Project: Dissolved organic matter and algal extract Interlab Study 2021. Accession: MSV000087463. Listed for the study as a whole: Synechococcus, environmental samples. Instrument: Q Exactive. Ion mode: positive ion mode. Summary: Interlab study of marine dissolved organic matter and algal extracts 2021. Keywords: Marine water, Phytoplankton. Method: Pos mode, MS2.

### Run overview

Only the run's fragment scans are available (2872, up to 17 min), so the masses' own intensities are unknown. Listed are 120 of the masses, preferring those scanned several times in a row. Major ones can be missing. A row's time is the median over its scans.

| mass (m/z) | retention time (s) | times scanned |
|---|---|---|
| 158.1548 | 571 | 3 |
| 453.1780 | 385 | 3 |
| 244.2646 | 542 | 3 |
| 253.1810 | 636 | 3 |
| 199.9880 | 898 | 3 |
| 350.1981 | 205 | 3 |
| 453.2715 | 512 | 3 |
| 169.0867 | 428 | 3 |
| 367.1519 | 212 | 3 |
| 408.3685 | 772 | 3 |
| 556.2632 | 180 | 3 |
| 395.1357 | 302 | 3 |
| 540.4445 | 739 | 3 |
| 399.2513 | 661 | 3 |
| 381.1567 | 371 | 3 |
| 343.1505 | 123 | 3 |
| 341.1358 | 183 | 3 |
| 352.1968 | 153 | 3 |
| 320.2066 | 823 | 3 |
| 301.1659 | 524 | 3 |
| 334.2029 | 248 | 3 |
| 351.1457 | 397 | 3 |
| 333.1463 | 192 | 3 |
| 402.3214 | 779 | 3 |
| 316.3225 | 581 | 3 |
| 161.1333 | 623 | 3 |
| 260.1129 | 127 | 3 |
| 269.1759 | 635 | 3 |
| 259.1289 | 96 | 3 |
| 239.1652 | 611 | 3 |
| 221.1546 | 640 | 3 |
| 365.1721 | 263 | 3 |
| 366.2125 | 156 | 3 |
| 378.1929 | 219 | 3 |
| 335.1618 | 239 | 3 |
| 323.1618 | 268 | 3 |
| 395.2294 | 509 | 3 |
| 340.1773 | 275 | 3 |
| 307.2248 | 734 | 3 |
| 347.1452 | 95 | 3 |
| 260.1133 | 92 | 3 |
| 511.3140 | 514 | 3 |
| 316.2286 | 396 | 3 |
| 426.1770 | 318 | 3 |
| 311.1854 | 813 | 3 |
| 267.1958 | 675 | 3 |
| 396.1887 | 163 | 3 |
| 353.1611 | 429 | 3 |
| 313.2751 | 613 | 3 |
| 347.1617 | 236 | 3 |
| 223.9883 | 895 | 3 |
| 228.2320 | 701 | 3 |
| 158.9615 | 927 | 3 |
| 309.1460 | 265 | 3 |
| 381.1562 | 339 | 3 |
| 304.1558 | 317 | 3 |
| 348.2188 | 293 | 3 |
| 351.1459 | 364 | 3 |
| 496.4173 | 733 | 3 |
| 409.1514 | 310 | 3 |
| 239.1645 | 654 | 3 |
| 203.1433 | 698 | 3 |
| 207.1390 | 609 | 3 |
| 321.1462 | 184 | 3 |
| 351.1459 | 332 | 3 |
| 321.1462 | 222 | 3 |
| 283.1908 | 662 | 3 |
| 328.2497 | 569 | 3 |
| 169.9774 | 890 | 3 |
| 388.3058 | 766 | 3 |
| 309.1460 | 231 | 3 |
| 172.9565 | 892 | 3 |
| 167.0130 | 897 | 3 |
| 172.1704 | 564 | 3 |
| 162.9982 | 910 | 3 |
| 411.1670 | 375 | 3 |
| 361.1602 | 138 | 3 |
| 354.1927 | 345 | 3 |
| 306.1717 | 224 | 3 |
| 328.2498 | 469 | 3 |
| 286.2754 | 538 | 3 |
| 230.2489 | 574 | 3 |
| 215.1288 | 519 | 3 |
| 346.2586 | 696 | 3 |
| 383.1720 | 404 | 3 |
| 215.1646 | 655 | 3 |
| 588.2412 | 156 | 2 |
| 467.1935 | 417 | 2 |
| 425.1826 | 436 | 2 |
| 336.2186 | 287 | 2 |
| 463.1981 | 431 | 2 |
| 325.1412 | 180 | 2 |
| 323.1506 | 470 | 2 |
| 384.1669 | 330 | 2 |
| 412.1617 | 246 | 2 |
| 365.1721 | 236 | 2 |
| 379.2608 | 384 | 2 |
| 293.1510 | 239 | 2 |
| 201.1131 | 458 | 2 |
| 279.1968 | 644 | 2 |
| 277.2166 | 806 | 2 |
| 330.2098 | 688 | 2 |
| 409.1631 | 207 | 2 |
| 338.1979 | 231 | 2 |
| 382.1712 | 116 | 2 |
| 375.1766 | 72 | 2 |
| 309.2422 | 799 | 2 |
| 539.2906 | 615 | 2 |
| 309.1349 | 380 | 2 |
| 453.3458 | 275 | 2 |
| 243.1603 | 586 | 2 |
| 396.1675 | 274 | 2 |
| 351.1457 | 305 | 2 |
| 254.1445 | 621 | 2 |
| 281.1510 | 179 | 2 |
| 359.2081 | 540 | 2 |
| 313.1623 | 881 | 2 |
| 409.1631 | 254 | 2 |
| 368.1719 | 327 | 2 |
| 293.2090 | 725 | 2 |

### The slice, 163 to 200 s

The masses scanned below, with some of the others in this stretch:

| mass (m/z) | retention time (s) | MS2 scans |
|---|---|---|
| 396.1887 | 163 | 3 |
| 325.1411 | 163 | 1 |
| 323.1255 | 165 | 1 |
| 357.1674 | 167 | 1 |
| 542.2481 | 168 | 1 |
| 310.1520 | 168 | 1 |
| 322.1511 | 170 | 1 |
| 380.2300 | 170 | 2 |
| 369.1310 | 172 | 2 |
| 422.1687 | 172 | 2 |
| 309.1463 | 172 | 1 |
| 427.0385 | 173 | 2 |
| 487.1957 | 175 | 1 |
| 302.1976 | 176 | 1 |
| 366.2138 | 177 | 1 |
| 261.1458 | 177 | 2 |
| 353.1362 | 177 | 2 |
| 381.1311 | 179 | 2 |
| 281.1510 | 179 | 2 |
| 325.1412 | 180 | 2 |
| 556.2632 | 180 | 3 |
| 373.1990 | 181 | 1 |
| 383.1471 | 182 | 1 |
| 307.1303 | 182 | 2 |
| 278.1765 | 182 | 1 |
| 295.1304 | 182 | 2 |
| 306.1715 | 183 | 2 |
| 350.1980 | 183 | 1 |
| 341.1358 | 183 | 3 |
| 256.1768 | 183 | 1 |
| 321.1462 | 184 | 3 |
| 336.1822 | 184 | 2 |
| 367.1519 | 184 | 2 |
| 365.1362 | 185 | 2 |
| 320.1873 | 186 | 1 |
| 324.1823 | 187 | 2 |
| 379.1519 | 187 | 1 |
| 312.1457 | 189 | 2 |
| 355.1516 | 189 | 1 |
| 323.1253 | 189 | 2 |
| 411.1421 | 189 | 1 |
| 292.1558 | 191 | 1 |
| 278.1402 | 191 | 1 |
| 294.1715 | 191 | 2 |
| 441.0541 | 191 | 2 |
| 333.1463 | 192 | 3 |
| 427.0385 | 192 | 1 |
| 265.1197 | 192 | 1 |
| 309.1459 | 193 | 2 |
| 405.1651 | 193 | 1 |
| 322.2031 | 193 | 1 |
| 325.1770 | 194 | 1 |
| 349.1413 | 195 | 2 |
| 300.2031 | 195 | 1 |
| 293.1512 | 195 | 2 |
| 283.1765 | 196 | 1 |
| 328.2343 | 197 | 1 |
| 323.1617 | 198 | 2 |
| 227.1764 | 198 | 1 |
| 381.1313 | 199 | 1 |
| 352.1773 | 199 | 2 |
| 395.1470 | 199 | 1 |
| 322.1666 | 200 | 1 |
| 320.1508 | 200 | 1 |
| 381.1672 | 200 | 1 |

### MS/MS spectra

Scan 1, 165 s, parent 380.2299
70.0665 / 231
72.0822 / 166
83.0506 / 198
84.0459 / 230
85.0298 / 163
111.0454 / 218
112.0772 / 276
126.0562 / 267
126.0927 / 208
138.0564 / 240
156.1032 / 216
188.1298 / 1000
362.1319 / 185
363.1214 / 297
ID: Fragments with one fitting formula: 156.1032 C8H14NO2+, 138.0564 C7H8NO2+, 126.0927 C7H12NO+, 126.0562 C6H8NO2+, 112.0772 C6H10NO+, 111.0454 C6H7O2+. Ranked ion formulas (unconfirmed): C17H34NO8+, score 0.32. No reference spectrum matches.

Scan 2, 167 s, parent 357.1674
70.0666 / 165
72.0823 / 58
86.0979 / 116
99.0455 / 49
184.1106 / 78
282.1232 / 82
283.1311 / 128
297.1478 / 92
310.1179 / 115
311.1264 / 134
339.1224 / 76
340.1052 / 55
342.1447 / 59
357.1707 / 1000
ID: Best ion formula, uncertain: C16H25N2O7+. Confidence 0.80.
Peak formulas, by exact mass:
70.0666 C4H8N+
72.0823 C4H10N+
86.0979 C5H12N+
99.0455 C5H7O2+
282.1232 C13H18N2O5+•
283.1311 C13H19N2O5+
297.1478 C14H21N2O5+
310.1179 C14H18N2O6+•
311.1264 C14H19N2O6+
342.1447 C15H22N2O7+•
357.1707 C16H25N2O7+ (precursor)

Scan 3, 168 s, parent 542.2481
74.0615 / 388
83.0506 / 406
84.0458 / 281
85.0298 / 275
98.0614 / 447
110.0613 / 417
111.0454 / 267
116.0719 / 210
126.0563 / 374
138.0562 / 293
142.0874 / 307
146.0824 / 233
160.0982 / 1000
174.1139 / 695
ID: Fragments with one fitting formula: 174.1139 C8H16NO3+, 160.0982 C7H14NO3+, 146.0824 C6H12NO3+, 142.0874 C7H12NO2+, 138.0562 C7H8NO2+, 126.0563 C6H8NO2+, 116.0719 C5H10NO2+, 111.0454 C6H7O2+, 110.0613 C6H8NO+, 98.0614 C5H8NO+. Ranked ion formulas (unconfirmed): C22H40NO14+, score 0.16. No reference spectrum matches.

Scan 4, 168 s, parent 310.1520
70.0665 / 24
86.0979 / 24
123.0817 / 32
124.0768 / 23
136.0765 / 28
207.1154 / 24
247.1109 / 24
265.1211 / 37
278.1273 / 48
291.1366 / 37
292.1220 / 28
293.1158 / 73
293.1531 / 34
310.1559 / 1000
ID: Neutral losses: CH4O to 278.1273. Fragments with one fitting formula: 136.0765 C8H10NO+, 124.0768 C7H10NO+. Possible markers: 136.0765 (tyrosine immonium). Formula: undetermined. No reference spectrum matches.

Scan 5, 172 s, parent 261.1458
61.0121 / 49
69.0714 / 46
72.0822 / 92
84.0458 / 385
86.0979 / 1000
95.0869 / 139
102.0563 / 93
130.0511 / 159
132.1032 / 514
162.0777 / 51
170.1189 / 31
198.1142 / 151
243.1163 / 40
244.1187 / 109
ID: [M+H]+ of C11H20N2O5; a weak lead is 2-[[(4S)-4-amino-4-carboxybutanoyl]amino]hexanoic acid, CCCCC(NC(=O)CCC(N)C(=O)O)C(=O)O or something close to it. Confidence 0.51. Class: Carboxylic acids and derivatives.
Peak formulas, by exact mass:
69.0714 C5H9+
72.0822 C4H10N+
84.0458 C4H6NO+
86.0979 C5H12N+
95.0869 C7H11+
102.0563 C4H8NO2+
130.0511 C5H8NO3+
132.1032 C6H14NO2+
162.0777 C6H12NO4+
198.1142 C10H16NO3+

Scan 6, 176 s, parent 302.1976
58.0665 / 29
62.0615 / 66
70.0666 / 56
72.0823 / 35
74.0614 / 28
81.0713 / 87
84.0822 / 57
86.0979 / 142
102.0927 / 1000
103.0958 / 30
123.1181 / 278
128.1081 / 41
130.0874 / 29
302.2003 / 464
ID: Tentatively CC1(C)CC(OC(=O)CCC(=O)O)CC(C)(C)N1CCO (C15H27NO5, [M+H]+). Confidence 0.62.
Chance of each structure for C15H27NO5 [M+H]+:
CC1(C)CC(OC(=O)CCC(=O)O)CC(C)(C)N1CCO (0.62)
CC1(C)CC(O)CC(C)(C)N1CCOC(=O)CCC(=O)O (0.05)
CCON1C(C)(C)CC(OC(=O)CCC(=O)O)CC1(C)C (0.04)
CC(O)N1C(C)(C)CC(OC(=O)CCC(=O)O)CC1(C)C (0.03)
not listed (0.26)
Peak formulas, by exact mass:
62.0615 C2H8NO+
70.0666 C4H8N+
81.0713 C6H9+
84.0822 C5H10N+
86.0979 C5H12N+
102.0927 C5H12NO+
123.1181 C9H15+
128.1081 C7H14NO+
302.2003 C15H28NO5+ (precursor)

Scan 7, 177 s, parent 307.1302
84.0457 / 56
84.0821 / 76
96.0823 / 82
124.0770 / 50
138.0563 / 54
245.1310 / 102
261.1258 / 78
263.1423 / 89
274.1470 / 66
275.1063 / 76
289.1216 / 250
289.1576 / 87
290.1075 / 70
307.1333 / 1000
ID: C15H19N2O5+; most likely C15H18N2O5 as [M+H]+. No structure assigned. Confidence 0.71.
Peak formulas, by exact mass:
84.0457 C4H6NO+
84.0821 C5H10N+
96.0823 C6H10N+
124.0770 C7H10NO+
138.0563 C7H8NO2+
245.1310 C14H17N2O2+
261.1258 C14H17N2O3+
263.1423 C14H19N2O3+
289.1216 C15H17N2O4+
307.1333 C15H19N2O5+ (precursor)

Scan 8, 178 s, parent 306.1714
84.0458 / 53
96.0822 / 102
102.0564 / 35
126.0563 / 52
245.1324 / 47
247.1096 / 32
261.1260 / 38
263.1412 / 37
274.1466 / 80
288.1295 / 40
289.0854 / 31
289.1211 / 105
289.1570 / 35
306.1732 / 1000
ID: Best ion formula, uncertain: C17H24NO4+. This spectrum alone may not be enough to confirm it. Confidence 0.70.
Peak formulas, by exact mass:
84.0458 C4H6NO+
96.0822 C6H10N+
102.0564 C4H8NO2+
126.0563 C6H8NO2+
274.1466 C16H20NO3+
306.1732 C17H24NO4+ (precursor)

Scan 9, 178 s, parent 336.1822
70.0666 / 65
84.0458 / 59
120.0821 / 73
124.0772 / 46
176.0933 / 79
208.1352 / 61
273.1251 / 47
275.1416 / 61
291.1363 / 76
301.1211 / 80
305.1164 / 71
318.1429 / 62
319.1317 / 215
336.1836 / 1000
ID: Best ion formula, uncertain: C18H26NO5+. This spectrum alone may not be enough to confirm it.

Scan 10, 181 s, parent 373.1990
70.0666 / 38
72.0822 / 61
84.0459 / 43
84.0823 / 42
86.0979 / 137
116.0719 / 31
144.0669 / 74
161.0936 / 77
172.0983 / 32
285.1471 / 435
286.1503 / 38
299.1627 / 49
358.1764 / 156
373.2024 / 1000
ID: Fragments with one fitting formula: 172.0983 C8H14NO3+, 161.0936 C6H13N2O3+, 144.0669 C6H10NO3+, 116.0719 C5H10NO2+. Formula: undetermined. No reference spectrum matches.

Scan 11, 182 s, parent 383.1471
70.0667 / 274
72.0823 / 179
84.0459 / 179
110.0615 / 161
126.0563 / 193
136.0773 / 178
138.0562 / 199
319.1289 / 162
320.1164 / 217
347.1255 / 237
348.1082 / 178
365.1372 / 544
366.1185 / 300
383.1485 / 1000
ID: Best ion formula, uncertain: C17H23N2O8+. Confidence 0.81.
Chance of each structure for C17H22N2O8 [M+H]+:
CC(=O)NC1C(Oc2ccc([N+](=O)[O-])cc2)OC2COC(C)(C)OC2C1O (0.19)
CC(=O)NC1C(Oc2cccc([N+](=O)[O-])c2)OC2COC(C)(C)OC2C1O (0.10)
not listed (0.71)
Peak formulas, by exact mass:
70.0667 C4H8N+
72.0823 C4H10N+
84.0459 C4H6NO+
110.0615 C6H8NO+
126.0563 C6H8NO2+
136.0773 C8H10NO+
138.0562 C7H8NO2+
319.1289 C13H21NO8+•
320.1164 C16H18NO6+
365.1372 C17H21N2O7+
383.1485 C17H23N2O8+ (precursor)

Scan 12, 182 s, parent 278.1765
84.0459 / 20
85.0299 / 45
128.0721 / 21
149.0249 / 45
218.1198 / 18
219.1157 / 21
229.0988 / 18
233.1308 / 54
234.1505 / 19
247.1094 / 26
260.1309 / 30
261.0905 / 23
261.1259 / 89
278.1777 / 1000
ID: Fragments with one fitting formula: 128.0721 C6H10NO2+. Formula: undetermined. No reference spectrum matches.

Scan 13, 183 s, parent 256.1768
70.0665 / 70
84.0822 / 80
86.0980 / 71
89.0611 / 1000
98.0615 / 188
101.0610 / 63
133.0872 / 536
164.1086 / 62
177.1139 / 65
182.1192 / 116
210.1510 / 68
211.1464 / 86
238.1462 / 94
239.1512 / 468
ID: Best ion formula, uncertain: C10H26NO6+. Confidence 0.82.
Chance of each structure for C10H22O6 [M+NH4]+:
pentaethylene glycol, OCCOCCOCCOCCOCCO (0.20)
not listed (0.80)
Peak formulas, by exact mass:
70.0665 C4H8N+
84.0822 C5H10N+
86.0980 C5H12N+
89.0611 C4H9O2+
98.0615 C5H8NO+
101.0610 C5H9O2+
177.1139 C8H17O4+
239.1512 C10H23O6+

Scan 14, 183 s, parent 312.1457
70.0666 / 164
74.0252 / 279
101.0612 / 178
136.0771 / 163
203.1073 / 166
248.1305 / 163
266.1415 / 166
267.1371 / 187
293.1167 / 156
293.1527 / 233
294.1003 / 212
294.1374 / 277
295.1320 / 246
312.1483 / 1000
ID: C15H22NO6+; most likely C15H21NO6 as [M+H]+. No structure assigned. This scan alone may not settle the call. Confidence 0.88.
Peak formulas, by exact mass:
70.0666 C4H8N+
74.0252 C2H4NO2+
101.0612 C5H9O2+
136.0771 C8H10NO+
248.1305 C14H18NO3+
266.1415 C14H20NO4+
312.1483 C15H22NO6+ (precursor)

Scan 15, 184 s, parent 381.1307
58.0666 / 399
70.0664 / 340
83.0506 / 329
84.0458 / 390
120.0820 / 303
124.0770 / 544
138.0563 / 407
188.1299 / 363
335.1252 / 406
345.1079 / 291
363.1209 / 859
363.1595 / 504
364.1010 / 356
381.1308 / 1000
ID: Neutral losses: H2O to 363.1209. Fragments with one fitting formula: 138.0563 C7H8NO2+, 124.0770 C7H10NO+, 120.0820 C8H10N+. Possible markers: 120.0820 (phenylalanine immonium). Formula: undetermined. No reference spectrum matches.

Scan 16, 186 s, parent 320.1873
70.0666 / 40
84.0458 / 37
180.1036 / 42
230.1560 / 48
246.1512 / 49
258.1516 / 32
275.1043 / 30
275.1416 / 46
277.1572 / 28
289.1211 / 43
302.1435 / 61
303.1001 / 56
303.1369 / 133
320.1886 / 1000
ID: Formula: undetermined. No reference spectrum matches.

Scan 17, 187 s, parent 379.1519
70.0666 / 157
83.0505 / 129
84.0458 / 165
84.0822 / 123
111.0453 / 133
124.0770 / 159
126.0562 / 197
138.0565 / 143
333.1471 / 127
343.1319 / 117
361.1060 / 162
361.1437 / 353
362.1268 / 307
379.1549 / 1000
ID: Best ion formula, uncertain: C18H23N2O7+. Confidence 0.86.
Peak formulas, by exact mass:
70.0666 C4H8N+
83.0505 C5H7O+
84.0458 C4H6NO+
84.0822 C5H10N+
111.0453 C6H7O2+
124.0770 C7H10NO+
126.0562 C6H8NO2+
138.0565 C7H8NO2+
333.1471 C17H21N2O5+
343.1319 C18H19N2O5+
361.1437 C18H21N2O6+
362.1268 C18H20NO7+
379.1549 C18H23N2O7+ (precursor)

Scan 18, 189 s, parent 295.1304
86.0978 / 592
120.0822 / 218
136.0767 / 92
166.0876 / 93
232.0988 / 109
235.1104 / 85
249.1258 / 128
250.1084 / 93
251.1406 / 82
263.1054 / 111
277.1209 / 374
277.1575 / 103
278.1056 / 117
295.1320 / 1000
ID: C14H19N2O5+; most likely C14H18N2O5 as [M+H]+. No structure assigned. Confidence 0.77.
Peak formulas, by exact mass:
86.0978 C5H12N+
120.0822 C8H10N+
136.0767 C8H10NO+
166.0876 C9H12NO2+
232.0988 C13H14NO3+
235.1104 C12H15N2O3+
249.1258 C13H17N2O3+
251.1406 C13H19N2O3+
263.1054 C13H15N2O4+
277.1209 C14H17N2O4+
278.1056 C14H16NO5+
295.1320 C14H19N2O5+ (precursor)

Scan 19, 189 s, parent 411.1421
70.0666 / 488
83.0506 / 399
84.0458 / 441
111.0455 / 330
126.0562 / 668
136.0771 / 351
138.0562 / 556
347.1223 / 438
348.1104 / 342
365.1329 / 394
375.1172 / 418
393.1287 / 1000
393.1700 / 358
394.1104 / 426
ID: Fragments with one fitting formula: 138.0562 C7H8NO2+, 136.0771 C8H10NO+, 126.0562 C6H8NO2+, 111.0455 C6H7O2+. Possible markers: 136.0771 (tyrosine immonium). Formula: undetermined. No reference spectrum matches.

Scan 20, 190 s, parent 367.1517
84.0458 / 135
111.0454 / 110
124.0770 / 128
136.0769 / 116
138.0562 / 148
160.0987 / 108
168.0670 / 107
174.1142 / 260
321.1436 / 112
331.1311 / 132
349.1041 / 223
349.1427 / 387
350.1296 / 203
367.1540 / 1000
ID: C17H23N2O7+; most likely C17H22N2O7 as [M+H]+. No structure assigned. Confidence 0.83.
Peak formulas, by exact mass:
84.0458 C4H6NO+
111.0454 C6H7O2+
124.0770 C7H10NO+
136.0769 C8H10NO+
138.0562 C7H8NO2+
160.0987 C7H14NO3+
168.0670 C8H10NO3+
174.1142 C8H16NO3+
331.1311 C17H19N2O5+
349.1427 C17H21N2O6+
367.1540 C17H23N2O7+ (precursor)

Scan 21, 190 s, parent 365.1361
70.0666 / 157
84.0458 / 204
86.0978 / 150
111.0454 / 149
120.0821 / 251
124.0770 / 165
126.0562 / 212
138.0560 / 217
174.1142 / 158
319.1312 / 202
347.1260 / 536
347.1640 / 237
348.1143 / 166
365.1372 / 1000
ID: Best ion formula, uncertain: C17H21N2O7+. Confidence 0.88.
Peak formulas, by exact mass:
70.0666 C4H8N+
84.0458 C4H6NO+
86.0978 C5H12N+
111.0454 C6H7O2+
120.0821 C8H10N+
124.0770 C7H10NO+
126.0562 C6H8NO2+
138.0560 C7H8NO2+
174.1142 C8H16NO3+
319.1312 C16H19N2O5+
347.1260 C17H19N2O6+
365.1372 C17H21N2O7+ (precursor)

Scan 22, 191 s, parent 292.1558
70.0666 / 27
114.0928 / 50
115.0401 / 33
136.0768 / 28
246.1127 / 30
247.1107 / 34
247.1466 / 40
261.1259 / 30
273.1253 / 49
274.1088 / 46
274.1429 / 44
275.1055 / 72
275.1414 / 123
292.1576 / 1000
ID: C16H22NO4+; most likely C16H21NO4 as [M+H]+. No structure assigned.

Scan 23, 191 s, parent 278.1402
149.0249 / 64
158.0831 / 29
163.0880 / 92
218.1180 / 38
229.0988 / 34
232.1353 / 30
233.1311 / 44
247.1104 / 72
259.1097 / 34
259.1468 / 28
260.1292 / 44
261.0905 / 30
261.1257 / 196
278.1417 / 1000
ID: C15H20NO4+; most likely C15H19NO4 as [M+H]+. No structure assigned.

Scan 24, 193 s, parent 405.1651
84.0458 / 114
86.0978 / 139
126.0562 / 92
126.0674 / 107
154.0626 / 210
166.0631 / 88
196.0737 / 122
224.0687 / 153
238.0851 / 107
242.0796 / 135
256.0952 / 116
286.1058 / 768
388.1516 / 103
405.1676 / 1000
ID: Fragments with one fitting formula: 154.0626 C6H8N3O2+, 126.0674 C5H8N3O+, 126.0562 C6H8NO2+. Formula: undetermined. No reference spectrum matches.

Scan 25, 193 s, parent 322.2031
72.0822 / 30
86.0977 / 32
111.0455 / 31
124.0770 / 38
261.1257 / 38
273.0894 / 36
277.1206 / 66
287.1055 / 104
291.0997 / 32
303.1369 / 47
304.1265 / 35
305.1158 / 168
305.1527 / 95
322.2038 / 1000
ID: Best ion formula, uncertain: C18H28NO4+.

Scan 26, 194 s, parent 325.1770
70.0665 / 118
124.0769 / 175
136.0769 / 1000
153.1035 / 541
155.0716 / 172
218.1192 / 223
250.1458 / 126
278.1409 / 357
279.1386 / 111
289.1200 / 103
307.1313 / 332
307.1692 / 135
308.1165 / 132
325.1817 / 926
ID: Neutral losses: C2H5NO2 to 250.1458. Ranked ion formulas (unconfirmed): C16H25N2O5+, score 0.87. If right, neutral C16H24N2O5, [M+H]+. Under C16H25N2O5+: fragments: 278.1409 C15H20NO4+, 250.1458 C14H20NO3+, 218.1192 C13H16NO2+, 155.0716 C8H11O3+, 153.1035 C8H13N2O+, 136.0769 C8H10NO+, 124.0769 C7H10NO+, 70.0665 C4H8N+. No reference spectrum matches.

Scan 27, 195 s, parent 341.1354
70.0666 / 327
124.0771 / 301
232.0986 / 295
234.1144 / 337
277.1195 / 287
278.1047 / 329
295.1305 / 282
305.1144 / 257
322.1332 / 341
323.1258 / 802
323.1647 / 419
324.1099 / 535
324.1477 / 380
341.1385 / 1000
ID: Best ion formula, uncertain: C15H21N2O7+. Confidence 0.81.
Peak formulas, by exact mass:
70.0666 C4H8N+
124.0771 C7H10NO+
232.0986 C13H14NO3+
234.1144 C13H16NO3+
278.1047 C14H16NO5+
295.1305 C14H19N2O5+
323.1258 C15H19N2O6+
324.1099 C15H18NO7+
341.1385 C15H21N2O7+ (precursor)

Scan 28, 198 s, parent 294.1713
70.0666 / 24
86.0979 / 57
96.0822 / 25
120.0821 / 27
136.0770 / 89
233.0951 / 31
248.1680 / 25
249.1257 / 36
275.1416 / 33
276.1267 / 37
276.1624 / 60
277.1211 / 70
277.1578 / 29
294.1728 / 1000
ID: Composition C16H24NO4+; not identified further.

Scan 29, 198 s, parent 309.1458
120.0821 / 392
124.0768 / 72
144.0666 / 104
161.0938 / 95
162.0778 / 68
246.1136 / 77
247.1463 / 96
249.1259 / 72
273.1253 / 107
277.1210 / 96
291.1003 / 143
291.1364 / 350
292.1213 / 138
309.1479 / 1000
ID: C15H21N2O5+; most likely C15H20N2O5 as [M+H]+. No structure assigned. Confidence 0.81.
Peak formulas, by exact mass:
120.0821 C8H10N+
124.0768 C7H10NO+
144.0666 C6H10NO3+
161.0938 C6H13N2O3+
162.0778 C6H12NO4+
247.1463 C14H19N2O2+
249.1259 C13H17N2O3+
273.1253 C15H17N2O3+
277.1210 C14H17N2O4+
291.1364 C15H19N2O4+
292.1213 C15H18NO5+
309.1479 C15H21N2O5+ (precursor)

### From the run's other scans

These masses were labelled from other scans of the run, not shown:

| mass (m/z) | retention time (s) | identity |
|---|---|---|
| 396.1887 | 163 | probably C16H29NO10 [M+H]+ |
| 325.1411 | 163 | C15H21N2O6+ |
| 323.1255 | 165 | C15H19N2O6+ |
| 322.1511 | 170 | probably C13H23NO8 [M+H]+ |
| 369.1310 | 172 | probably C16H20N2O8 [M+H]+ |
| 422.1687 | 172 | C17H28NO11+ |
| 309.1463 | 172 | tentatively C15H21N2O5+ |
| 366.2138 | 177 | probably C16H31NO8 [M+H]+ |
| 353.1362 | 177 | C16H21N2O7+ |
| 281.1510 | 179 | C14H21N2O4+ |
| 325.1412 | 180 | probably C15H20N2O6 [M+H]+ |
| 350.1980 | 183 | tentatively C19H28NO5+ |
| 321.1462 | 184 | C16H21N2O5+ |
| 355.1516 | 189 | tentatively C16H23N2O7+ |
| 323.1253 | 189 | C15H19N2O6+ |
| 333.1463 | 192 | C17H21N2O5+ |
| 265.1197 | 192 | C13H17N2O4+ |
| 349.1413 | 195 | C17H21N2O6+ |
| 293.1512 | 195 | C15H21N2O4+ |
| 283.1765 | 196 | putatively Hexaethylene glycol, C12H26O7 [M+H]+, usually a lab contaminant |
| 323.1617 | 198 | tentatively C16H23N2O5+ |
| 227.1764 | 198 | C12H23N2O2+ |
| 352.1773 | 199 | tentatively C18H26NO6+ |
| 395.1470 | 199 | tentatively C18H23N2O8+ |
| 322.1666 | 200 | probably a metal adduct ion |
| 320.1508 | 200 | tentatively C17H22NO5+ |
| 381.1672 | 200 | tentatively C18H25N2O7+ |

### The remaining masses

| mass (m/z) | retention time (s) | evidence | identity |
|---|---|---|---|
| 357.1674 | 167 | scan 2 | tentatively C16H25N2O7+ |
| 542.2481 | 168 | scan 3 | unassigned |
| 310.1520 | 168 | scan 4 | unassigned |
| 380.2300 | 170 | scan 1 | unassigned |
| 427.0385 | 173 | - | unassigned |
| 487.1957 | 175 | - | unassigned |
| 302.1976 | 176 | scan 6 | tentatively CC1(C)CC(OC(=O)CCC(=O)O)CC(C)(C)N1CCO, C15H27NO5 [M+H]+, usually a lab contaminant |
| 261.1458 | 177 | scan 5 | tentatively 2-[[(4S)-4-amino-4-carboxybutanoyl]amino]hexanoic acid or an isomer, C11H20N2O5 [M+H]+ |
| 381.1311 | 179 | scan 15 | unassigned |
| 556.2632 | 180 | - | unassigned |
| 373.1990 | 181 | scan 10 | unassigned |
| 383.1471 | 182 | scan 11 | tentatively C17H23N2O8+ |
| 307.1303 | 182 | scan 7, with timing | probably [M+H-H2O]+ of the molecule that gives 325.1412 (C15H20N2O6) |
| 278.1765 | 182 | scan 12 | unassigned |
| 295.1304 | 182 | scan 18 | probably C14H18N2O5 [M+H]+ |
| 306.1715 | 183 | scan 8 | tentatively C17H24NO4+ |
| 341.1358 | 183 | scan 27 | tentatively C15H21N2O7+ |
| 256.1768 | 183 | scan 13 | tentatively C10H26NO6+, in a PEG-type series, so probably a contaminant |
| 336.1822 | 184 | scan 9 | tentatively C18H26NO5+ |
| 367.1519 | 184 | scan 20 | probably C17H22N2O7 [M+H]+ |
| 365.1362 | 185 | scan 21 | tentatively C17H21N2O7+ |
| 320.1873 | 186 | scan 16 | unassigned |
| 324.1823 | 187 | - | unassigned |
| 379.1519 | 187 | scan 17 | tentatively C18H23N2O7+ |
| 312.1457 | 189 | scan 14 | probably C15H21NO6 [M+H]+ |
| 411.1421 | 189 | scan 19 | unassigned |
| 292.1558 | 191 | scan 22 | probably C16H21NO4 [M+H]+ |
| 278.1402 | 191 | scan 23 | probably C15H19NO4 [M+H]+ |
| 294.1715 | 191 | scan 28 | probably C16H24NO4+ |
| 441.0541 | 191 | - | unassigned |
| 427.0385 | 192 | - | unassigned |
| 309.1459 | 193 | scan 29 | probably C15H20N2O5 [M+H]+ |
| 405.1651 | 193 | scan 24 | unassigned |
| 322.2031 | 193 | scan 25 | tentatively C18H28NO4+ |
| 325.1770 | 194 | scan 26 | unassigned |
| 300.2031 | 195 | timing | probably [M+NH4]+ of the molecule that gives 283.1765 (putatively Hexaethylene glycol), usually a lab contaminant |
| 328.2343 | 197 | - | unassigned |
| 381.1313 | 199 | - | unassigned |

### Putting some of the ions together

- At 180 s, 2 masses probably come from one molecule, C15H20N2O6: 325.1412 [M+H]+ and 307.1303 [M+H-H2O]+.
- At 196 s, 2 masses probably come from one molecule, putatively Hexaethylene glycol (C12H26O7), usually a lab contaminant: 283.1765 [M+H]+ and 300.2031 [M+NH4]+.